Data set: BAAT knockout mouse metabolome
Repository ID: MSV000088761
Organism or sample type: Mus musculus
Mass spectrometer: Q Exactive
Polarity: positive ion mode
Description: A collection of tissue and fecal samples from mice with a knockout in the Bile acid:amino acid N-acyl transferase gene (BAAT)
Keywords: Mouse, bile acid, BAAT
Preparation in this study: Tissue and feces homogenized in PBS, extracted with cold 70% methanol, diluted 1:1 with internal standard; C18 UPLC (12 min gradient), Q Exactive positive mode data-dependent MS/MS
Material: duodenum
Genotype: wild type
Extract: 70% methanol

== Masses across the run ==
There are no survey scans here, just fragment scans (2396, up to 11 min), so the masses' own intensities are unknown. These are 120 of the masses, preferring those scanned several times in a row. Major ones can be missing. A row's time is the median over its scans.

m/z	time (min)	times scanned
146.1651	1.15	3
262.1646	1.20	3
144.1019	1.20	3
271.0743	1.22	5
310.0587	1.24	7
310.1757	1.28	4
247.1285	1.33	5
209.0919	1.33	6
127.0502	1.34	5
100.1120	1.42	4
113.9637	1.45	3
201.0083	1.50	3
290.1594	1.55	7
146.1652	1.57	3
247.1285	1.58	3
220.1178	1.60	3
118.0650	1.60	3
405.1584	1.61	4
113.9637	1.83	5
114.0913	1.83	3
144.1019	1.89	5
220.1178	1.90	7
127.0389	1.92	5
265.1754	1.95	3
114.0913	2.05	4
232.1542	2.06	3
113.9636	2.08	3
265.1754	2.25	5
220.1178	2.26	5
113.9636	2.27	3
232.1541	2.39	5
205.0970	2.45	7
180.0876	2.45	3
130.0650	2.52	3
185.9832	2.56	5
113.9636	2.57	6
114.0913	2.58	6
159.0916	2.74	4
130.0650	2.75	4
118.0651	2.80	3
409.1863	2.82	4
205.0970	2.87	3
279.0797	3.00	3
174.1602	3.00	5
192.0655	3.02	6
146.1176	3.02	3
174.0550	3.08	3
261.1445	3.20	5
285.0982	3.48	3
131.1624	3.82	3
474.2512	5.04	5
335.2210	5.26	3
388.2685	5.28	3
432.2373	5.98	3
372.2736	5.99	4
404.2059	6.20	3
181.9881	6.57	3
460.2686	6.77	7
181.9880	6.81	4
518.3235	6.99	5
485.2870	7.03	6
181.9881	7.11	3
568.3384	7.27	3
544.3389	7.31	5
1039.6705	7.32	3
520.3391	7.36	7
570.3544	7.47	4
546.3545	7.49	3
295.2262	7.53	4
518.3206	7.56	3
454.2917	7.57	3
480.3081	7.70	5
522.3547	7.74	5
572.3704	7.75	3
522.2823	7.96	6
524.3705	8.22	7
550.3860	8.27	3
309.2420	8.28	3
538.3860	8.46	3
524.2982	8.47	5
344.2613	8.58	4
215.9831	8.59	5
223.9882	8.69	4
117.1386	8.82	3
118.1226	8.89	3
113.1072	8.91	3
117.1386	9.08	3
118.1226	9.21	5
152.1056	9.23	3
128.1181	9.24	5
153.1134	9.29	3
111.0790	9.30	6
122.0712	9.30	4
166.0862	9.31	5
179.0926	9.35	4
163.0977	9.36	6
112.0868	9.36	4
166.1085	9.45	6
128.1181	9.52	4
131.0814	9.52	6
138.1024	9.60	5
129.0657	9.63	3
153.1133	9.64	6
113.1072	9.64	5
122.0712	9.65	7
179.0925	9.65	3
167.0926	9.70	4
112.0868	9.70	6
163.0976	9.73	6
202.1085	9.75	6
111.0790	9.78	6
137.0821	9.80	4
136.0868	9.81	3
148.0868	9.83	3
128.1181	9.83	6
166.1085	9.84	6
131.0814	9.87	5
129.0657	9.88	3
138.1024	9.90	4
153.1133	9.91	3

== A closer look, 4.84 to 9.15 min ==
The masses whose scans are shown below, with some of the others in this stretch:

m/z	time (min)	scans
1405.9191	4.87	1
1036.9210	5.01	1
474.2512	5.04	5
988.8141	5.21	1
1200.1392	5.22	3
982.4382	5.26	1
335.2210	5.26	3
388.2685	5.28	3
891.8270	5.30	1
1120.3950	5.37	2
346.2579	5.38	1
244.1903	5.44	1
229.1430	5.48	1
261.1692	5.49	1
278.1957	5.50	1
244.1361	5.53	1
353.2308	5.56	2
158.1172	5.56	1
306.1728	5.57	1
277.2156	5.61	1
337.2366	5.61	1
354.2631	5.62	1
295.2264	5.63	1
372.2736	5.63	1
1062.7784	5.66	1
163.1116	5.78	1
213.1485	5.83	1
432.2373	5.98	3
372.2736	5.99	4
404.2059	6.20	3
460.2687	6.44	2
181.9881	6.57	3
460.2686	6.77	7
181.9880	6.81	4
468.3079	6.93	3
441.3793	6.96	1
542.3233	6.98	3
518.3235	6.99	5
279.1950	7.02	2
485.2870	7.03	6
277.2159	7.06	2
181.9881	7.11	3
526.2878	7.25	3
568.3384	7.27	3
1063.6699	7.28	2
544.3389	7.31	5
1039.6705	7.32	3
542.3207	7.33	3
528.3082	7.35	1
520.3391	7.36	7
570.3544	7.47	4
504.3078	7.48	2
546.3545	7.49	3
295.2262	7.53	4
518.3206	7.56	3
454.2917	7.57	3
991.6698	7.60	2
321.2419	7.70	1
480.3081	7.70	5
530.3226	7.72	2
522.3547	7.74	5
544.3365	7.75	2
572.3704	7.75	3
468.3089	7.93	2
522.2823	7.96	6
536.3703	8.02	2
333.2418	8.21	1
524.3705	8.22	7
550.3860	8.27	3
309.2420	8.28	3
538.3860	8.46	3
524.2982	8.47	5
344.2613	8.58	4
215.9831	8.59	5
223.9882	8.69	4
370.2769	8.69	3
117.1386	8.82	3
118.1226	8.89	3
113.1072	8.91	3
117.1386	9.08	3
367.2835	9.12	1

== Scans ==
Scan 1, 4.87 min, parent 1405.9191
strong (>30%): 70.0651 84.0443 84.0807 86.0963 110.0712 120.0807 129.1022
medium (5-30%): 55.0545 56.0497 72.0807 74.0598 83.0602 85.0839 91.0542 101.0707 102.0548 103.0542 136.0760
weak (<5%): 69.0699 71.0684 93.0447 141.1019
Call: Small ions: 136.0760 C8H10NO+, 129.1022 C6H13N2O+, 120.0807 C8H10N+, 110.0712 C5H8N3+, 103.0542 C8H7+, 102.0548 C4H8NO2+, 101.0707 C4H9N2O+, 91.0542 C7H7+, 86.0963 C5H12N+, 84.0807 C5H10N+, 84.0443 C4H6NO+, 83.0602 C4H7N2+, 74.0598 C3H8NO+, 72.0807 C4H10N+, 70.0651 C4H8N+, 56.0497 C3H6N+, 55.0545 C4H7+. Commonly read as 136.0760 (tyrosine immonium), 120.0807 (phenylalanine immonium), 110.0712 (histidine immonium), though other structures fit.

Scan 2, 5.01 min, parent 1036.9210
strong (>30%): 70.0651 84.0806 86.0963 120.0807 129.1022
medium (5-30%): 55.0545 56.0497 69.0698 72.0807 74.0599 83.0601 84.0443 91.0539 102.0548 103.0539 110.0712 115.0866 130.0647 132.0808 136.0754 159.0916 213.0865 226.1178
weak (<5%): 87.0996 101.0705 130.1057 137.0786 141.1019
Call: Small ions: 159.0916 C10H11N2+, 136.0754 C8H10NO+, 132.0808 C9H10N+, 130.0647 C9H8N+, 129.1022 C6H13N2O+, 120.0807 C8H10N+, 115.0866 C5H11N2O+, 110.0712 C5H8N3+, 103.0539 C8H7+, 102.0548 C4H8NO2+, 91.0539 C7H7+, 86.0963 C5H12N+, 84.0806 C5H10N+, 84.0443 C4H6NO+, 83.0601 C4H7N2+, 74.0599 C3H8NO+, 72.0807 C4H10N+, 70.0651 C4H8N+, 69.0698 C5H9+, 56.0497 C3H6N+, 55.0545 C4H7+. Commonly read as 159.0916 (tryptophan immonium), 136.0754 (tyrosine immonium), 120.0807 (phenylalanine immonium), though other structures fit.

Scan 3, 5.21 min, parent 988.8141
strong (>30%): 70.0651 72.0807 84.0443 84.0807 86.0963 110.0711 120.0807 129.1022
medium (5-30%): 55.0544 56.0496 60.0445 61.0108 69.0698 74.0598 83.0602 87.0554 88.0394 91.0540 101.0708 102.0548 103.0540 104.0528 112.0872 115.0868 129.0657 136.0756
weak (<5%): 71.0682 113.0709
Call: Small ions: 136.0756 C8H10NO+, 129.1022 C6H13N2O+, 129.0657 C5H9N2O2+, 120.0807 C8H10N+, 115.0868 C5H11N2O+, 112.0872 C5H10N3+, 110.0711 C5H8N3+, 103.0540 C8H7+, 102.0548 C4H8NO2+, 101.0708 C4H9N2O+, 91.0540 C7H7+, 88.0394 C3H6NO2+, 87.0554 C3H7N2O+, 86.0963 C5H12N+, 84.0807 C5H10N+, 84.0443 C4H6NO+, 83.0602 C4H7N2+, 74.0598 C3H8NO+, 72.0807 C4H10N+, 70.0651 C4H8N+, 69.0698 C5H9+, 60.0445 C2H6NO+, 56.0496 C3H6N+, 55.0544 C4H7+. Commonly read as 136.0756 (tyrosine immonium), 120.0807 (phenylalanine immonium), 110.0711 (histidine immonium), though other structures fit.

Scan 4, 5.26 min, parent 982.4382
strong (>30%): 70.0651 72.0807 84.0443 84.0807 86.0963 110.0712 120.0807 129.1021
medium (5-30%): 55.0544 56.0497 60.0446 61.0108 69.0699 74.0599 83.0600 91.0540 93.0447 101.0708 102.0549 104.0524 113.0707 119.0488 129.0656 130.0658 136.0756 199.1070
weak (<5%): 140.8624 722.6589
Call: Small ions: 136.0756 C8H10NO+, 129.1021 C6H13N2O+, 129.0656 C5H9N2O2+, 120.0807 C8H10N+, 113.0707 C5H9N2O+, 110.0712 C5H8N3+, 102.0549 C4H8NO2+, 101.0708 C4H9N2O+, 93.0447 C5H5N2+, 91.0540 C7H7+, 86.0963 C5H12N+, 84.0807 C5H10N+, 84.0443 C4H6NO+, 83.0600 C4H7N2+, 74.0599 C3H8NO+, 72.0807 C4H10N+, 70.0651 C4H8N+, 69.0699 C5H9+, 60.0446 C2H6NO+, 56.0497 C3H6N+, 55.0544 C4H7+. Commonly read as 136.0756 (tyrosine immonium), 120.0807 (phenylalanine immonium), 110.0712 (histidine immonium), though other structures fit.

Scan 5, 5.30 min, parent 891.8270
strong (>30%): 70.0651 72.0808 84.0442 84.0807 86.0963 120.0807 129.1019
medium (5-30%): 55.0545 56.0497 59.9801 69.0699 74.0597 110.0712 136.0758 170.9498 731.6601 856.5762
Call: Small ions: 136.0758 C8H10NO+, 129.1019 C6H13N2O+, 120.0807 C8H10N+, 110.0712 C5H8N3+, 86.0963 C5H12N+, 84.0807 C5H10N+, 84.0442 C4H6NO+, 74.0597 C3H8NO+, 72.0808 C4H10N+, 70.0651 C4H8N+, 69.0699 C5H9+, 56.0497 C3H6N+, 55.0545 C4H7+. Commonly read as 120.0807 (phenylalanine immonium), 110.0712 (histidine immonium), 86.0963 (leucine or isoleucine immonium), though other structures fit.

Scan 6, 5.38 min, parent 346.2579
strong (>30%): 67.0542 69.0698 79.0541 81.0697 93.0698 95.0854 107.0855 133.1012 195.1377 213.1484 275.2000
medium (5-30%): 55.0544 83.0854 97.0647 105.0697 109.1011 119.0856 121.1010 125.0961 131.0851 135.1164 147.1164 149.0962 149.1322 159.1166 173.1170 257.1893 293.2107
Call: C18H36NO5+; most likely C18H32O5 as [M+NH4]+. No structure assigned. Class: Fatty Acyls.
Peak assignments:
55.0544 = C4H7+
67.0542 = C5H7+
69.0698 = C5H9+
79.0541 = C6H7+
81.0697 = C6H9+
83.0854 = C6H11+
93.0698 = C7H9+
95.0854 = C7H11+
97.0647 = C6H9O+
105.0697 = C8H9+
107.0855 = C8H11+
109.1011 = C8H13+
119.0856 = C9H11+
121.1010 = C9H13+
125.0961 = C8H13O+
131.0851 = C10H11+
133.1012 = C10H13+
135.1164 = C10H15+
147.1164 = C11H15+
149.0962 = C10H13O+
149.1322 = C11H17+
159.1166 = C12H15+
173.1170 = C9H17O3+
213.1484 = C12H21O3+
257.1893 = C18H25O+
275.2000 = C18H27O2+
293.2107 = C18H29O3+ (loss of 2 H2O + NH3)

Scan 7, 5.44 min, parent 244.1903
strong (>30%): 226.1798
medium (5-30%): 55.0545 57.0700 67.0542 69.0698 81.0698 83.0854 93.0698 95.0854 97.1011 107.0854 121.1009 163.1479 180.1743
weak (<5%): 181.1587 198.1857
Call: C13H26NO3+; most likely C13H25NO3 as [M+H]+. No structure assigned. Class: Fatty Acyls.
Possible structures for C13H25NO3 [M+H]+ (probability):
13-amino-13-oxotridecanoic acid, NC(=O)CCCCCCCCCCCC(=O)O (in silico) 0.21
other 0.79
Peak assignments:
55.0545 = C4H7+
57.0700 = C4H9+
67.0542 = C5H7+
69.0698 = C5H9+
81.0698 = C6H9+
83.0854 = C6H11+
93.0698 = C7H9+
95.0854 = C7H11+
97.1011 = C7H13+
107.0854 = C8H11+
121.1009 = C9H13+
163.1479 = C12H19+
180.1743 = C12H22N+ (loss of CH2O2 + H2O)
181.1587 = C12H21O+ (loss of CH5NO2)
198.1857 = C12H24NO+ (loss of CH2O2)
226.1798 = C13H24NO2+ (loss of H2O)

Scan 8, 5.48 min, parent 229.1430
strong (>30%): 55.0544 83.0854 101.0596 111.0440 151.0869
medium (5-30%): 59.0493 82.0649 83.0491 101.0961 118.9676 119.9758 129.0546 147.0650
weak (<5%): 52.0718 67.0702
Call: Composition C12H21O4+; not identified further.
Possible structures for C12H20O4 [M+H]+ (probability):
1,8-dioxacyclotetradecane-2,7-dione, O=C1CCCCC(=O)OCCCCCCO1 0.23
CCC=CCCOC(=O)CCCCC(=O)O (in silico) 0.03
other 0.74
Peak assignments:
55.0544 = C4H7+
59.0493 = C3H7O+
83.0491 = C5H7O+
83.0854 = C6H11+
101.0596 = C5H9O2+
101.0961 = C6H13O+
111.0440 = C6H7O2+
129.0546 = C6H9O3+
147.0650 = C6H11O4+ (loss of C6H10)

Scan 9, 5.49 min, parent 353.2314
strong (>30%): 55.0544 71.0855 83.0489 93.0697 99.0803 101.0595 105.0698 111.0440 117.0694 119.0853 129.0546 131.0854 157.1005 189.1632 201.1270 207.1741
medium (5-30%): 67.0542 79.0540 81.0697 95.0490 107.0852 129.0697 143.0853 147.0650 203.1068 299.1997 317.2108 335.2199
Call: Composition C20H33O5+; not identified further.
Peak assignments:
55.0544 = C4H7+
67.0542 = C5H7+
71.0855 = C5H11+
79.0540 = C6H7+
81.0697 = C6H9+
83.0489 = C5H7O+
93.0697 = C7H9+
95.0490 = C6H7O+
99.0803 = C6H11O+
101.0595 = C5H9O2+
105.0698 = C8H9+
107.0852 = C8H11+
111.0440 = C6H7O2+
117.0694 = C9H9+
119.0853 = C9H11+
129.0546 = C6H9O3+
129.0697 = C10H9+
131.0854 = C10H11+
143.0853 = C11H11+
147.0650 = C6H11O4+
157.1005 = C12H13+
189.1632 = C14H21+
207.1741 = C14H23O+
299.1997 = C20H27O2+ (loss of 3 H2O)
317.2108 = C20H29O3+ (loss of 2 H2O)

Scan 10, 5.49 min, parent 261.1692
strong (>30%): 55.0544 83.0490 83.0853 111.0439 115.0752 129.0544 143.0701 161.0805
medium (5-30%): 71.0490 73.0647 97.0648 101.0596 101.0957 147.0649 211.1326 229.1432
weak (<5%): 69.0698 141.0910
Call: Composition C13H25O5+; not identified further.
Peak assignments:
55.0544 = C4H7+
69.0698 = C5H9+
71.0490 = C4H7O+
73.0647 = C4H9O+
83.0490 = C5H7O+
83.0853 = C6H11+
97.0648 = C6H9O+
101.0596 = C5H9O2+
101.0957 = C6H13O+
111.0439 = C6H7O2+
115.0752 = C6H11O2+
129.0544 = C6H9O3+
141.0910 = C8H13O2+
143.0701 = C7H11O3+
147.0649 = C6H11O4+
161.0805 = C7H13O4+
211.1326 = C12H19O3+
229.1432 = C12H21O4+ (loss of CH4O)

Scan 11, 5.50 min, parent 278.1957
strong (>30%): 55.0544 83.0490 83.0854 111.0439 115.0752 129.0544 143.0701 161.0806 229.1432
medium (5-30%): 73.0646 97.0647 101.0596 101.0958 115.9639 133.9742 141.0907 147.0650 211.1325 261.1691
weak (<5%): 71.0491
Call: C13H28NO5+; most likely C13H24O5 as [M+NH4]+. No structure assigned.
Peak assignments:
55.0544 = C4H7+
71.0491 = C4H7O+
73.0646 = C4H9O+
83.0490 = C5H7O+
83.0854 = C6H11+
97.0647 = C6H9O+
101.0596 = C5H9O2+
101.0958 = C6H13O+
111.0439 = C6H7O2+
115.0752 = C6H11O2+
129.0544 = C6H9O3+
141.0907 = C8H13O2+
143.0701 = C7H11O3+
147.0650 = C6H11O4+
161.0806 = C7H13O4+
211.1325 = C12H19O3+
229.1432 = C12H21O4+
261.1691 = C13H25O5+ (loss of NH3)

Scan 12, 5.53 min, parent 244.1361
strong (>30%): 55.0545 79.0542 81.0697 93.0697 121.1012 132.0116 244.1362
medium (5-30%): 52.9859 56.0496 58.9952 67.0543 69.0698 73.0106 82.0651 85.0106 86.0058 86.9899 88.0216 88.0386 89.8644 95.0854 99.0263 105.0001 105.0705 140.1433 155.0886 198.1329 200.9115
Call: Composition C12H22NO2S+; not identified further. Class: Carboxylic acids and derivatives.
Peak assignments:
55.0545 = C4H7+
56.0496 = C3H6N+
58.9952 = C2H3S+
67.0543 = C5H7+
69.0698 = C5H9+
73.0106 = C3H5S+
79.0542 = C6H7+
81.0697 = C6H9+
82.0651 = C5H8N+
85.0106 = C4H5S+
86.0058 = C3H4NS+
86.9899 = C3H3OS+
88.0216 = C3H6NS+
88.0386 = C3H6NO2+
93.0697 = C7H9+
95.0854 = C7H11+
99.0263 = C5H7S+
105.0001 = C3H5O2S+
105.0705 = C8H9+
121.1012 = C9H13+
132.0116 = C4H6NO2S+
140.1433 = C9H18N+
155.0886 = C9H15S+ (loss of C3H7NO2)
244.1362 = C12H22NO2S+ precursor

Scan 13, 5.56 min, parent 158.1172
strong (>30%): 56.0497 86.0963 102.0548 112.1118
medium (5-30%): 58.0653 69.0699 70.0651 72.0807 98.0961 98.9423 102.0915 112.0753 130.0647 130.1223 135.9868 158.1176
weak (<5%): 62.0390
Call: C8H16NO2+; most likely C8H15NO2 as [M+H]+. No structure assigned.
Possible structures for C8H15NO2 [M+H]+ (probability):
2-(ethenylamino)-4-methylpentanoic acid, C=CNC(CC(C)C)C(=O)O 0.13
2-methyl-4-(2-methylpropyl)-1,3-oxazolidin-5-one, CC(C)CC1NC(C)OC1=O 0.04
other 0.83
Peak assignments:
56.0497 = C3H6N+
58.0653 = C3H8N+
69.0699 = C5H9+ (loss of C3H7NO2)
70.0651 = C4H8N+ (loss of C4H8O2)
72.0807 = C4H10N+ (loss of C4H6O2)
86.0963 = C5H12N+ (loss of C3H4O2)
98.0961 = C6H12N+ (loss of C2H4O2)
102.0548 = C4H8NO2+ (loss of C4H8)
102.0915 = C5H12NO+ (loss of C3H4O)
112.0753 = C6H10NO+ (loss of C2H6O)
112.1118 = C7H14N+ (loss of CH2O2)
130.1223 = C7H16NO+ (loss of CO)
158.1176 = C8H16NO2+ precursor

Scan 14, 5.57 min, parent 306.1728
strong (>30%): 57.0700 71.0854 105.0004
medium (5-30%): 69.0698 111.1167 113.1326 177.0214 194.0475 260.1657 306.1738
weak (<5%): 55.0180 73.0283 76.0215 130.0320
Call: Composition C14H28NO4S+; not identified further. Class: Carboxylic acids and derivatives.
Peak assignments:
55.0180 = C3H3O+
57.0700 = C4H9+
69.0698 = C5H9+
71.0854 = C5H11+
73.0283 = C3H5O2+
76.0215 = C2H6NS+
105.0004 = C3H5O2S+
111.1167 = C8H15+
113.1326 = C8H17+
130.0320 = C5H8NOS+
177.0214 = C6H9O4S+
194.0475 = C6H12NO4S+
306.1738 = C14H28NO4S+ precursor

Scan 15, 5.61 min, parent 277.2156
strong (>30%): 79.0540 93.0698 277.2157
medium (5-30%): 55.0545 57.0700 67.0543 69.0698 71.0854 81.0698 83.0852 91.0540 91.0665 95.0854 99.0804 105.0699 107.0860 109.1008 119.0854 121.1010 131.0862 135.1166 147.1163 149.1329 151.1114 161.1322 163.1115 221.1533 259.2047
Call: Composition C18H29O2+; not identified further.
Peak assignments:
55.0545 = C4H7+
57.0700 = C4H9+
67.0543 = C5H7+
69.0698 = C5H9+
71.0854 = C5H11+
79.0540 = C6H7+
81.0698 = C6H9+
83.0852 = C6H11+
91.0540 = C7H7+
93.0698 = C7H9+
95.0854 = C7H11+
99.0804 = C6H11O+
105.0699 = C8H9+
107.0860 = C8H11+
109.1008 = C8H13+
119.0854 = C9H11+
121.1010 = C9H13+
131.0862 = C10H11+
135.1166 = C10H15+
147.1163 = C11H15+
149.1329 = C11H17+
151.1114 = C10H15O+
161.1322 = C12H17+
163.1115 = C11H15O+
221.1533 = C14H21O2+ (loss of C4H8)
259.2047 = C18H27O+ (loss of H2O)
277.2157 = C18H29O2+ precursor

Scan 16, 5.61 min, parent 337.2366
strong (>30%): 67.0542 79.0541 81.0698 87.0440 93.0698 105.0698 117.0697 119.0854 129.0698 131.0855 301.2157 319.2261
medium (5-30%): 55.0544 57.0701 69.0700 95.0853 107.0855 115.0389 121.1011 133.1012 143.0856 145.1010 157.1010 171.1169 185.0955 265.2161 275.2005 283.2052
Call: Composition C20H33O4+; not identified further.
Peak assignments:
55.0544 = C4H7+
57.0701 = C4H9+
67.0542 = C5H7+
69.0700 = C5H9+
79.0541 = C6H7+
81.0698 = C6H9+
87.0440 = C4H7O2+
93.0698 = C7H9+
95.0853 = C7H11+
105.0698 = C8H9+
107.0855 = C8H11+
115.0389 = C5H7O3+
117.0697 = C9H9+
119.0854 = C9H11+
121.1011 = C9H13+
129.0698 = C10H9+
131.0855 = C10H11+
133.1012 = C10H13+
143.0856 = C11H11+
145.1010 = C11H13+
157.1010 = C12H13+
171.1169 = C13H15+
185.0955 = C13H13O+
265.2161 = C17H29O2+ (loss of C3H4O2)
275.2005 = C18H27O2+ (loss of C2H6O2)
283.2052 = C20H27O+ (loss of 3 H2O)
301.2157 = C20H29O2+ (loss of 2 H2O)
319.2261 = C20H31O3+ (loss of H2O)

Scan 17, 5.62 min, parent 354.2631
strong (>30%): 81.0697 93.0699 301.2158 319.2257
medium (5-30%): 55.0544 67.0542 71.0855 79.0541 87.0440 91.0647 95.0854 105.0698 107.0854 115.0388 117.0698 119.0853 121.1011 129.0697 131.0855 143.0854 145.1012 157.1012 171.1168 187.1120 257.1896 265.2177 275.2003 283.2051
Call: Composition C20H36NO4+; not identified further.
Possible structures for C20H32O4 [M+NH4]+ (probability):
Prostaglandin F2-alpha 1,9-lactone, CCCCCC(O)C=CC1C(O)CC2OC(=O)CCCC=CCC21 0.08
Prostaglandin F2-alpha 1,15-lactone, CCCCCC1C=CC2C(O)CC(O)C2CC=CCCCC(=O)O1 0.05
Prostaglandin F2-alpha 1,11-lactone, CCCCCC(O)C=CC1C2CC(O)C1CC=CCCCC(=O)O2 0.03
other 0.84
Peak assignments:
55.0544 = C4H7+
67.0542 = C5H7+
71.0855 = C5H11+
79.0541 = C6H7+
81.0697 = C6H9+
87.0440 = C4H7O2+
93.0699 = C7H9+
95.0854 = C7H11+
105.0698 = C8H9+
107.0854 = C8H11+
115.0388 = C5H7O3+
117.0698 = C9H9+
119.0853 = C9H11+
121.1011 = C9H13+
129.0697 = C10H9+
131.0855 = C10H11+
143.0854 = C11H11+
145.1012 = C11H13+
157.1012 = C12H13+
171.1168 = C13H15+
187.1120 = C13H15O+
257.1896 = C18H25O+
275.2003 = C18H27O2+
283.2051 = C20H27O+
301.2158 = C20H29O2+ (loss of 2 H2O + NH3)
319.2257 = C20H31O3+ (loss of H2O + NH3)

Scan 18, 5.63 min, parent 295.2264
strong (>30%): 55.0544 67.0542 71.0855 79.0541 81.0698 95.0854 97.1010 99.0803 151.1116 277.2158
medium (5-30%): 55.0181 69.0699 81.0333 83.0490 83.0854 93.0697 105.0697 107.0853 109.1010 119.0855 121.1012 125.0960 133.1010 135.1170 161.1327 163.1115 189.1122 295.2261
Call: Composition C18H31O3+; not identified further.
Peak assignments:
55.0181 = C3H3O+
55.0544 = C4H7+
67.0542 = C5H7+
69.0699 = C5H9+
71.0855 = C5H11+
79.0541 = C6H7+
81.0333 = C5H5O+
81.0698 = C6H9+
83.0490 = C5H7O+
83.0854 = C6H11+
93.0697 = C7H9+
95.0854 = C7H11+
97.1010 = C7H13+
99.0803 = C6H11O+
105.0697 = C8H9+
107.0853 = C8H11+
109.1010 = C8H13+
119.0855 = C9H11+
121.1012 = C9H13+
125.0960 = C8H13O+
133.1010 = C10H13+
135.1170 = C10H15+
151.1116 = C10H15O+
161.1327 = C12H17+
163.1115 = C11H15O+
277.2158 = C18H29O2+ (loss of H2O)
295.2261 = C18H31O3+ precursor

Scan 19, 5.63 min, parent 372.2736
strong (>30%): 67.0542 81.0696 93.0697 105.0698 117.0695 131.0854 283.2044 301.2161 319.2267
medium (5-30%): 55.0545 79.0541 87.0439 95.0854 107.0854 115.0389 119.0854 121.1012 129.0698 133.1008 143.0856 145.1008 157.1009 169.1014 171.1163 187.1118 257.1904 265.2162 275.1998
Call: C20H34O5, [M+NH4]+: dinoprost or an isomer (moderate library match). CCCCCC(O)C=CC1C(O)CC(O)C1CC=CCCCC(=O)O. Belongs to Lipids and lipid-like molecules / Fatty Acyls.
Peak assignments:
55.0545 = C4H7+
67.0542 = C5H7+
79.0541 = C6H7+
81.0696 = C6H9+
93.0697 = C7H9+
95.0854 = C7H11+
105.0698 = C8H9+
107.0854 = C8H11+
117.0695 = C9H9+
119.0854 = C9H11+
121.1012 = C9H13+
129.0698 = C10H9+
131.0854 = C10H11+
133.1008 = C10H13+
143.0856 = C11H11+
145.1008 = C11H13+
157.1009 = C12H13+
169.1014 = C13H13+
171.1163 = C13H15+
187.1118 = C13H15O+
257.1904 = C18H25O+
265.2162 = C17H29O2+
275.1998 = C18H27O2+
283.2044 = C20H27O+
301.2161 = C20H29O2+
319.2267 = C20H31O3+ (loss of 2 H2O + NH3)

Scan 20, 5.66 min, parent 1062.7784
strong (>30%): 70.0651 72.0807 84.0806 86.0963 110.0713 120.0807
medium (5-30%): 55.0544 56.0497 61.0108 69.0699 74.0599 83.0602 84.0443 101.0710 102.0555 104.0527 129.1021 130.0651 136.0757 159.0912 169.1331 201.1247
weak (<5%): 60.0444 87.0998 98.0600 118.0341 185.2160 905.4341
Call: Small ions: 169.1331 C9H17N2O+, 159.0912 C10H11N2+, 136.0757 C8H10NO+, 130.0651 C9H8N+, 129.1021 C6H13N2O+, 120.0807 C8H10N+, 110.0713 C5H8N3+, 101.0710 C4H9N2O+, 86.0963 C5H12N+, 84.0806 C5H10N+, 84.0443 C4H6NO+, 83.0602 C4H7N2+, 74.0599 C3H8NO+, 72.0807 C4H10N+, 70.0651 C4H8N+, 69.0699 C5H9+, 56.0497 C3H6N+, 55.0544 C4H7+. Commonly read as 120.0807 (phenylalanine immonium), 110.0713 (histidine immonium), 86.0963 (leucine or isoleucine immonium), though other structures fit.

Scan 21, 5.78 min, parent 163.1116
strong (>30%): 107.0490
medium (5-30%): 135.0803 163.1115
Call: Composition C11H15O+; not identified further.
Peak assignments:
107.0490 = C7H7O+ (loss of C4H8)
135.0803 = C9H11O+ (loss of C2H4)
163.1115 = C11H15O+ precursor

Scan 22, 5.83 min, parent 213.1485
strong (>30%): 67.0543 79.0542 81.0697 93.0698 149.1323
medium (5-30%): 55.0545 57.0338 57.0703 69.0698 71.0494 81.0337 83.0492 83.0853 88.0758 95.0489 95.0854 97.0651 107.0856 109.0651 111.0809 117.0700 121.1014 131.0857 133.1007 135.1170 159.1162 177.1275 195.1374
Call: Composition C12H21O3+; not identified further.
Peak assignments:
55.0545 = C4H7+
57.0338 = C3H5O+
57.0703 = C4H9+
67.0543 = C5H7+
69.0698 = C5H9+
71.0494 = C4H7O+
79.0542 = C6H7+
81.0337 = C5H5O+
81.0697 = C6H9+
83.0492 = C5H7O+
83.0853 = C6H11+
93.0698 = C7H9+
95.0489 = C6H7O+
95.0854 = C7H11+
97.0651 = C6H9O+
107.0856 = C8H11+
109.0651 = C7H9O+
111.0809 = C7H11O+
117.0700 = C9H9+
121.1014 = C9H13+ (loss of C3H8O3)
131.0857 = C10H11+
133.1007 = C10H13+
135.1170 = C10H15+ (loss of C2H6O3)
149.1323 = C11H17+ (loss of CH2O2 + H2O)
159.1162 = C12H15+ (loss of 3 H2O)
177.1275 = C12H17O+ (loss of 2 H2O)
195.1374 = C12H19O2+ (loss of H2O)

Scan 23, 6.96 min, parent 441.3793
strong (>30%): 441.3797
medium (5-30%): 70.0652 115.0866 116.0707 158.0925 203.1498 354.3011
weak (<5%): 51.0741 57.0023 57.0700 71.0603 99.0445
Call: C24H49N4O3+; most likely C24H48N4O3 as [M+H]+. No structure assigned. Class: Carboxylic acids and derivatives.
Possible structures for C24H48N4O3 [M+H]+ (probability):
CCCCCCCCCCCCCCCC(=O)NC(CCCN=C(N)N(C)C)C(=O)O (in silico) 0.17
other 0.83
Peak assignments:
57.0700 = C4H9+
70.0652 = C4H8N+
71.0603 = C3H7N2+
99.0445 = C5H7O2+
115.0866 = C5H11N2O+
116.0707 = C5H10NO2+
158.0925 = C6H12N3O2+
203.1498 = C8H19N4O2+
354.3011 = C21H40NO3+ (loss of C3H9N3)
441.3797 = C24H49N4O3+ precursor

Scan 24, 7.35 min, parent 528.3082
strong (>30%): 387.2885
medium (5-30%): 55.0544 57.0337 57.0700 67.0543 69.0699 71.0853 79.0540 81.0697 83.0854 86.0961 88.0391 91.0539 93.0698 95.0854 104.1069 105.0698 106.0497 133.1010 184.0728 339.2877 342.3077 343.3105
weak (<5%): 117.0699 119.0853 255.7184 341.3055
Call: Composition C27H47NO7P+; not identified further. Class: Glycerophospholipids.
Peak assignments:
55.0544 = C4H7+
57.0337 = C3H5O+
57.0700 = C4H9+
67.0543 = C5H7+
69.0699 = C5H9+
71.0853 = C5H11+
79.0540 = C6H7+
81.0697 = C6H9+
83.0854 = C6H11+
86.0961 = C5H12N+
88.0391 = C3H6NO2+
91.0539 = C7H7+
93.0698 = C7H9+
95.0854 = C7H11+
104.1069 = C5H14NO+
105.0698 = C8H9+
106.0497 = C3H8NO3+
117.0699 = C9H9+
119.0853 = C9H11+
133.1010 = C10H13+
184.0728 = C5H15NO4P+
339.2877 = C21H39O3+
341.3055 = C21H41O3+
387.2885 = C25H39O3+

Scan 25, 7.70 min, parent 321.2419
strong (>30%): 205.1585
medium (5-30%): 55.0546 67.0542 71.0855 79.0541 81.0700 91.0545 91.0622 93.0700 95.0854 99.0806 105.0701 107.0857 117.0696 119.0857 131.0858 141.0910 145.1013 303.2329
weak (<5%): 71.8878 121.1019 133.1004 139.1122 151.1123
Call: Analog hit: 3,7,11,15-tetramethylhexadeca-1,6,10,14-tetraene-3,5,9-triol | C=CC(C)(O)CC(O)C=C(C)CC(O)C=C(C)CCC=C(C)C | [M+H]+ | delta -2.0157 | -H2. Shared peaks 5, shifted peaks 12. Ion C20H33O3+, neutral C20H32O3. Treat the relationship as a lead only.
Peak assignments:
67.0542 = C5H7+
71.0855 = C5H11+
79.0541 = C6H7+
81.0700 = C6H9+
91.0545 = C7H7+
93.0700 = C7H9+
95.0854 = C7H11+
99.0806 = C6H11O+
105.0701 = C8H9+
107.0857 = C8H11+
117.0696 = C9H9+
119.0857 = C9H11+
121.1019 = C9H13+
131.0858 = C10H11+
133.1004 = C10H13+
145.1013 = C11H13+
151.1123 = C10H15O+
205.1585 = C14H21O+

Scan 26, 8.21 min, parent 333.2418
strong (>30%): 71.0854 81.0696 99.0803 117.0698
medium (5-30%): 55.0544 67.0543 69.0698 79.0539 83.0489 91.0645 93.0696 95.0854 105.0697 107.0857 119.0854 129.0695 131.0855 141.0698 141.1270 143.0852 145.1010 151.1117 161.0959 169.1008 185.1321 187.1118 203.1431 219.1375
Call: Composition C21H33O3+; not identified further.
Peak assignments:
55.0544 = C4H7+
67.0543 = C5H7+
69.0698 = C5H9+
71.0854 = C5H11+
79.0539 = C6H7+
81.0696 = C6H9+
83.0489 = C5H7O+
93.0696 = C7H9+
95.0854 = C7H11+
99.0803 = C6H11O+
105.0697 = C8H9+
107.0857 = C8H11+
117.0698 = C9H9+
119.0854 = C9H11+
129.0695 = C10H9+
131.0855 = C10H11+
141.0698 = C11H9+
141.1270 = C9H17O+
143.0852 = C11H11+
145.1010 = C11H13+
151.1117 = C10H15O+
161.0959 = C11H13O+
169.1008 = C13H13+
185.1321 = C14H17+
187.1118 = C13H15O+
203.1431 = C14H19O+
219.1375 = C14H19O2+

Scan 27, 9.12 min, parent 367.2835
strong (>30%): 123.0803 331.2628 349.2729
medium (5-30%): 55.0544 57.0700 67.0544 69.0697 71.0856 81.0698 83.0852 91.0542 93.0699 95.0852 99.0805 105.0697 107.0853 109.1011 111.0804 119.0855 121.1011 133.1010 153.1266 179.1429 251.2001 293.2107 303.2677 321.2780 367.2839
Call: C22H39O4+; most likely C22H38O4 as [M+H]+. No structure assigned.
Peak assignments:
55.0544 = C4H7+
57.0700 = C4H9+
67.0544 = C5H7+
69.0697 = C5H9+
71.0856 = C5H11+
81.0698 = C6H9+
83.0852 = C6H11+
91.0542 = C7H7+
93.0699 = C7H9+
95.0852 = C7H11+
99.0805 = C6H11O+
105.0697 = C8H9+
107.0853 = C8H11+
109.1011 = C8H13+
111.0804 = C7H11O+
119.0855 = C9H11+
121.1011 = C9H13+
123.0803 = C8H11O+
133.1010 = C10H13+
153.1266 = C10H17O+
179.1429 = C12H19O+
251.2001 = C16H27O2+
293.2107 = C18H29O3+ (loss of C4H10O)
303.2677 = C21H35O+ (loss of CH2O2 + H2O)
321.2780 = C21H37O2+ (loss of CH2O2)
331.2628 = C22H35O2+ (loss of 2 H2O)
349.2729 = C22H37O3+ (loss of H2O)
367.2839 = C22H39O4+ precursor

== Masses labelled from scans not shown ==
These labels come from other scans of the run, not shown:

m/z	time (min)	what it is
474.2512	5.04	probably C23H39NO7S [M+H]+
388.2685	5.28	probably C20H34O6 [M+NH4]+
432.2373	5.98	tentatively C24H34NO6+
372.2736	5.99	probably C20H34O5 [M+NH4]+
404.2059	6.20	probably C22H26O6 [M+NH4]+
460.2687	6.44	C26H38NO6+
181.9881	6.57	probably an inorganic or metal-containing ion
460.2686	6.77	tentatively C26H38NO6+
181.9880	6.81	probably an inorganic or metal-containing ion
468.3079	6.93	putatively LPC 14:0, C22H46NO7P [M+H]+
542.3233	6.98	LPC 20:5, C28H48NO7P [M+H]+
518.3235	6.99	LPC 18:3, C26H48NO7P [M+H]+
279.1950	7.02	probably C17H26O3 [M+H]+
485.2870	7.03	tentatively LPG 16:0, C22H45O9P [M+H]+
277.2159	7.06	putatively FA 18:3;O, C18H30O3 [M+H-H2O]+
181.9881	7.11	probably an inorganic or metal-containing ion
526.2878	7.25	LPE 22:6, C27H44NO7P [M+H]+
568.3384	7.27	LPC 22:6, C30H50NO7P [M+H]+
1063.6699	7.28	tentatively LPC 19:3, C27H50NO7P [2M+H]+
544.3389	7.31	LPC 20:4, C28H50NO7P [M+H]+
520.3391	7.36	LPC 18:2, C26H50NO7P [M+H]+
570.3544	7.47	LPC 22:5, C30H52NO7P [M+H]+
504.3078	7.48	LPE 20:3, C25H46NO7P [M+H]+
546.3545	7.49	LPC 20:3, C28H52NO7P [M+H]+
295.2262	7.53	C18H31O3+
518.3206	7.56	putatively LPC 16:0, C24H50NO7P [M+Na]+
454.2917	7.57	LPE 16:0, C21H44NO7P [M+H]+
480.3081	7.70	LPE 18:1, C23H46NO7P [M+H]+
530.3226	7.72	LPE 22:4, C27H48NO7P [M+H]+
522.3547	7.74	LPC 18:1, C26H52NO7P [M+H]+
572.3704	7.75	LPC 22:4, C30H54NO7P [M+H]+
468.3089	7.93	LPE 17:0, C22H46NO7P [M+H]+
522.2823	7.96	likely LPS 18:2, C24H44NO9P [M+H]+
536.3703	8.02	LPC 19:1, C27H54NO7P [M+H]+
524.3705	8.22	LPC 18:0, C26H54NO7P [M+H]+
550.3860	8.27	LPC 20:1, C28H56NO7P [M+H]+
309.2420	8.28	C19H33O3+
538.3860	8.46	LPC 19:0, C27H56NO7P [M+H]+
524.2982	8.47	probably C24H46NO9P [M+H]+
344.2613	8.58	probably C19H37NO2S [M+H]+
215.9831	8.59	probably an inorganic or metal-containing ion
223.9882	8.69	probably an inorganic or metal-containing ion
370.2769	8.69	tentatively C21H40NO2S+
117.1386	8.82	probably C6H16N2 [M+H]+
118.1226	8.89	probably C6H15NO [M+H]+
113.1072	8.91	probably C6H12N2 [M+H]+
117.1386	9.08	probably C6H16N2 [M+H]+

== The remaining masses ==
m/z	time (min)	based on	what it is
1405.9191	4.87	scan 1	unlabelled
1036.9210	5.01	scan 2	unlabelled
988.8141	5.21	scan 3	unlabelled
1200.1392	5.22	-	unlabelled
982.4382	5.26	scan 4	unlabelled
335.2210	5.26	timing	probably [M+H-2H2O]+ of the molecule that gives 388.2685 (C20H34O6)
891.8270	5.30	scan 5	unlabelled
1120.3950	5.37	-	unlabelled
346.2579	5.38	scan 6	probably C18H32O5 [M+NH4]+
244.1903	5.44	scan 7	probably C13H25NO3 [M+H]+
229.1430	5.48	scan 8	C12H21O4+
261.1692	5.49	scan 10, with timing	probably [M+H]+ of the molecule that gives 278.1957 (C13H24O5)
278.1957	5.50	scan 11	probably C13H24O5 [M+NH4]+
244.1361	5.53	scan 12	C12H22NO2S+
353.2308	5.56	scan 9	C20H33O5+
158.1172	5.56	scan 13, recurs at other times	probably C8H15NO2 [M+H]+ (perhaps background, or a peak's tail)
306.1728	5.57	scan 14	C14H28NO4S+
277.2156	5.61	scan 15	C18H29O2+
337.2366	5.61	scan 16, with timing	probably [M+H-H2O]+ of the molecule that gives 372.2736 (tentatively dinoprost or an isomer)
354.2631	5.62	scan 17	C20H36NO4+
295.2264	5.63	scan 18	C18H31O3+
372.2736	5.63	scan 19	tentatively dinoprost or an isomer, C20H34O5 [M+NH4]+
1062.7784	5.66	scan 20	unlabelled
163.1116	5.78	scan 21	C11H15O+
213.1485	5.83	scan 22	C12H21O3+
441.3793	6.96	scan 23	probably C24H48N4O3 [M+H]+
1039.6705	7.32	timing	probably [2M+H]+ of the molecule that gives 520.3391 (LPC 18:2)
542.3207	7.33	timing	probably [M+Na]+ of the molecule that gives 520.3391 (LPC 18:2)
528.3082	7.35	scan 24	C27H47NO7P+
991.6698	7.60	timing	probably [2M+H]+ of the molecule that gives 518.3206 (putatively LPC 16:0)
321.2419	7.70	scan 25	probably C20H32O3 [M+H]+
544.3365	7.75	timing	probably [M+Na]+ of the molecule that gives 522.3547 (LPC 18:1)
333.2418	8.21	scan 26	C21H33O3+
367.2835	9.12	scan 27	probably C22H38O4 [M+H]+

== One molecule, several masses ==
- At 5.28 min, 2 masses probably come from one molecule, C20H34O6: 388.2685 [M+NH4]+ and 335.2210 [M+H-2H2O]+.
- At 5.50 min, 2 masses probably come from one molecule, C13H24O5: 278.1957 [M+NH4]+ and 261.1692 [M+H]+.
- At 5.63 min, 2 masses probably come from one molecule, tentatively dinoprost or an isomer (C20H34O5): 372.2736 [M+NH4]+ and 337.2366 [M+H-H2O]+.
- At 7.36 min, 3 masses probably come from one molecule, LPC 18:2 (C26H50NO7P): 520.3391 [M+H]+, 542.3207 [M+Na]+ and 1039.6705 [2M+H]+.
- At 7.56 min, 2 masses probably come from one molecule, putatively LPC 16:0 (C24H50NO7P): 518.3206 [M+Na]+ and 991.6698 [2M+H]+.
- At 7.74 min, 2 masses probably come from one molecule, LPC 18:1 (C26H52NO7P): 522.3547 [M+H]+ and 544.3365 [M+Na]+.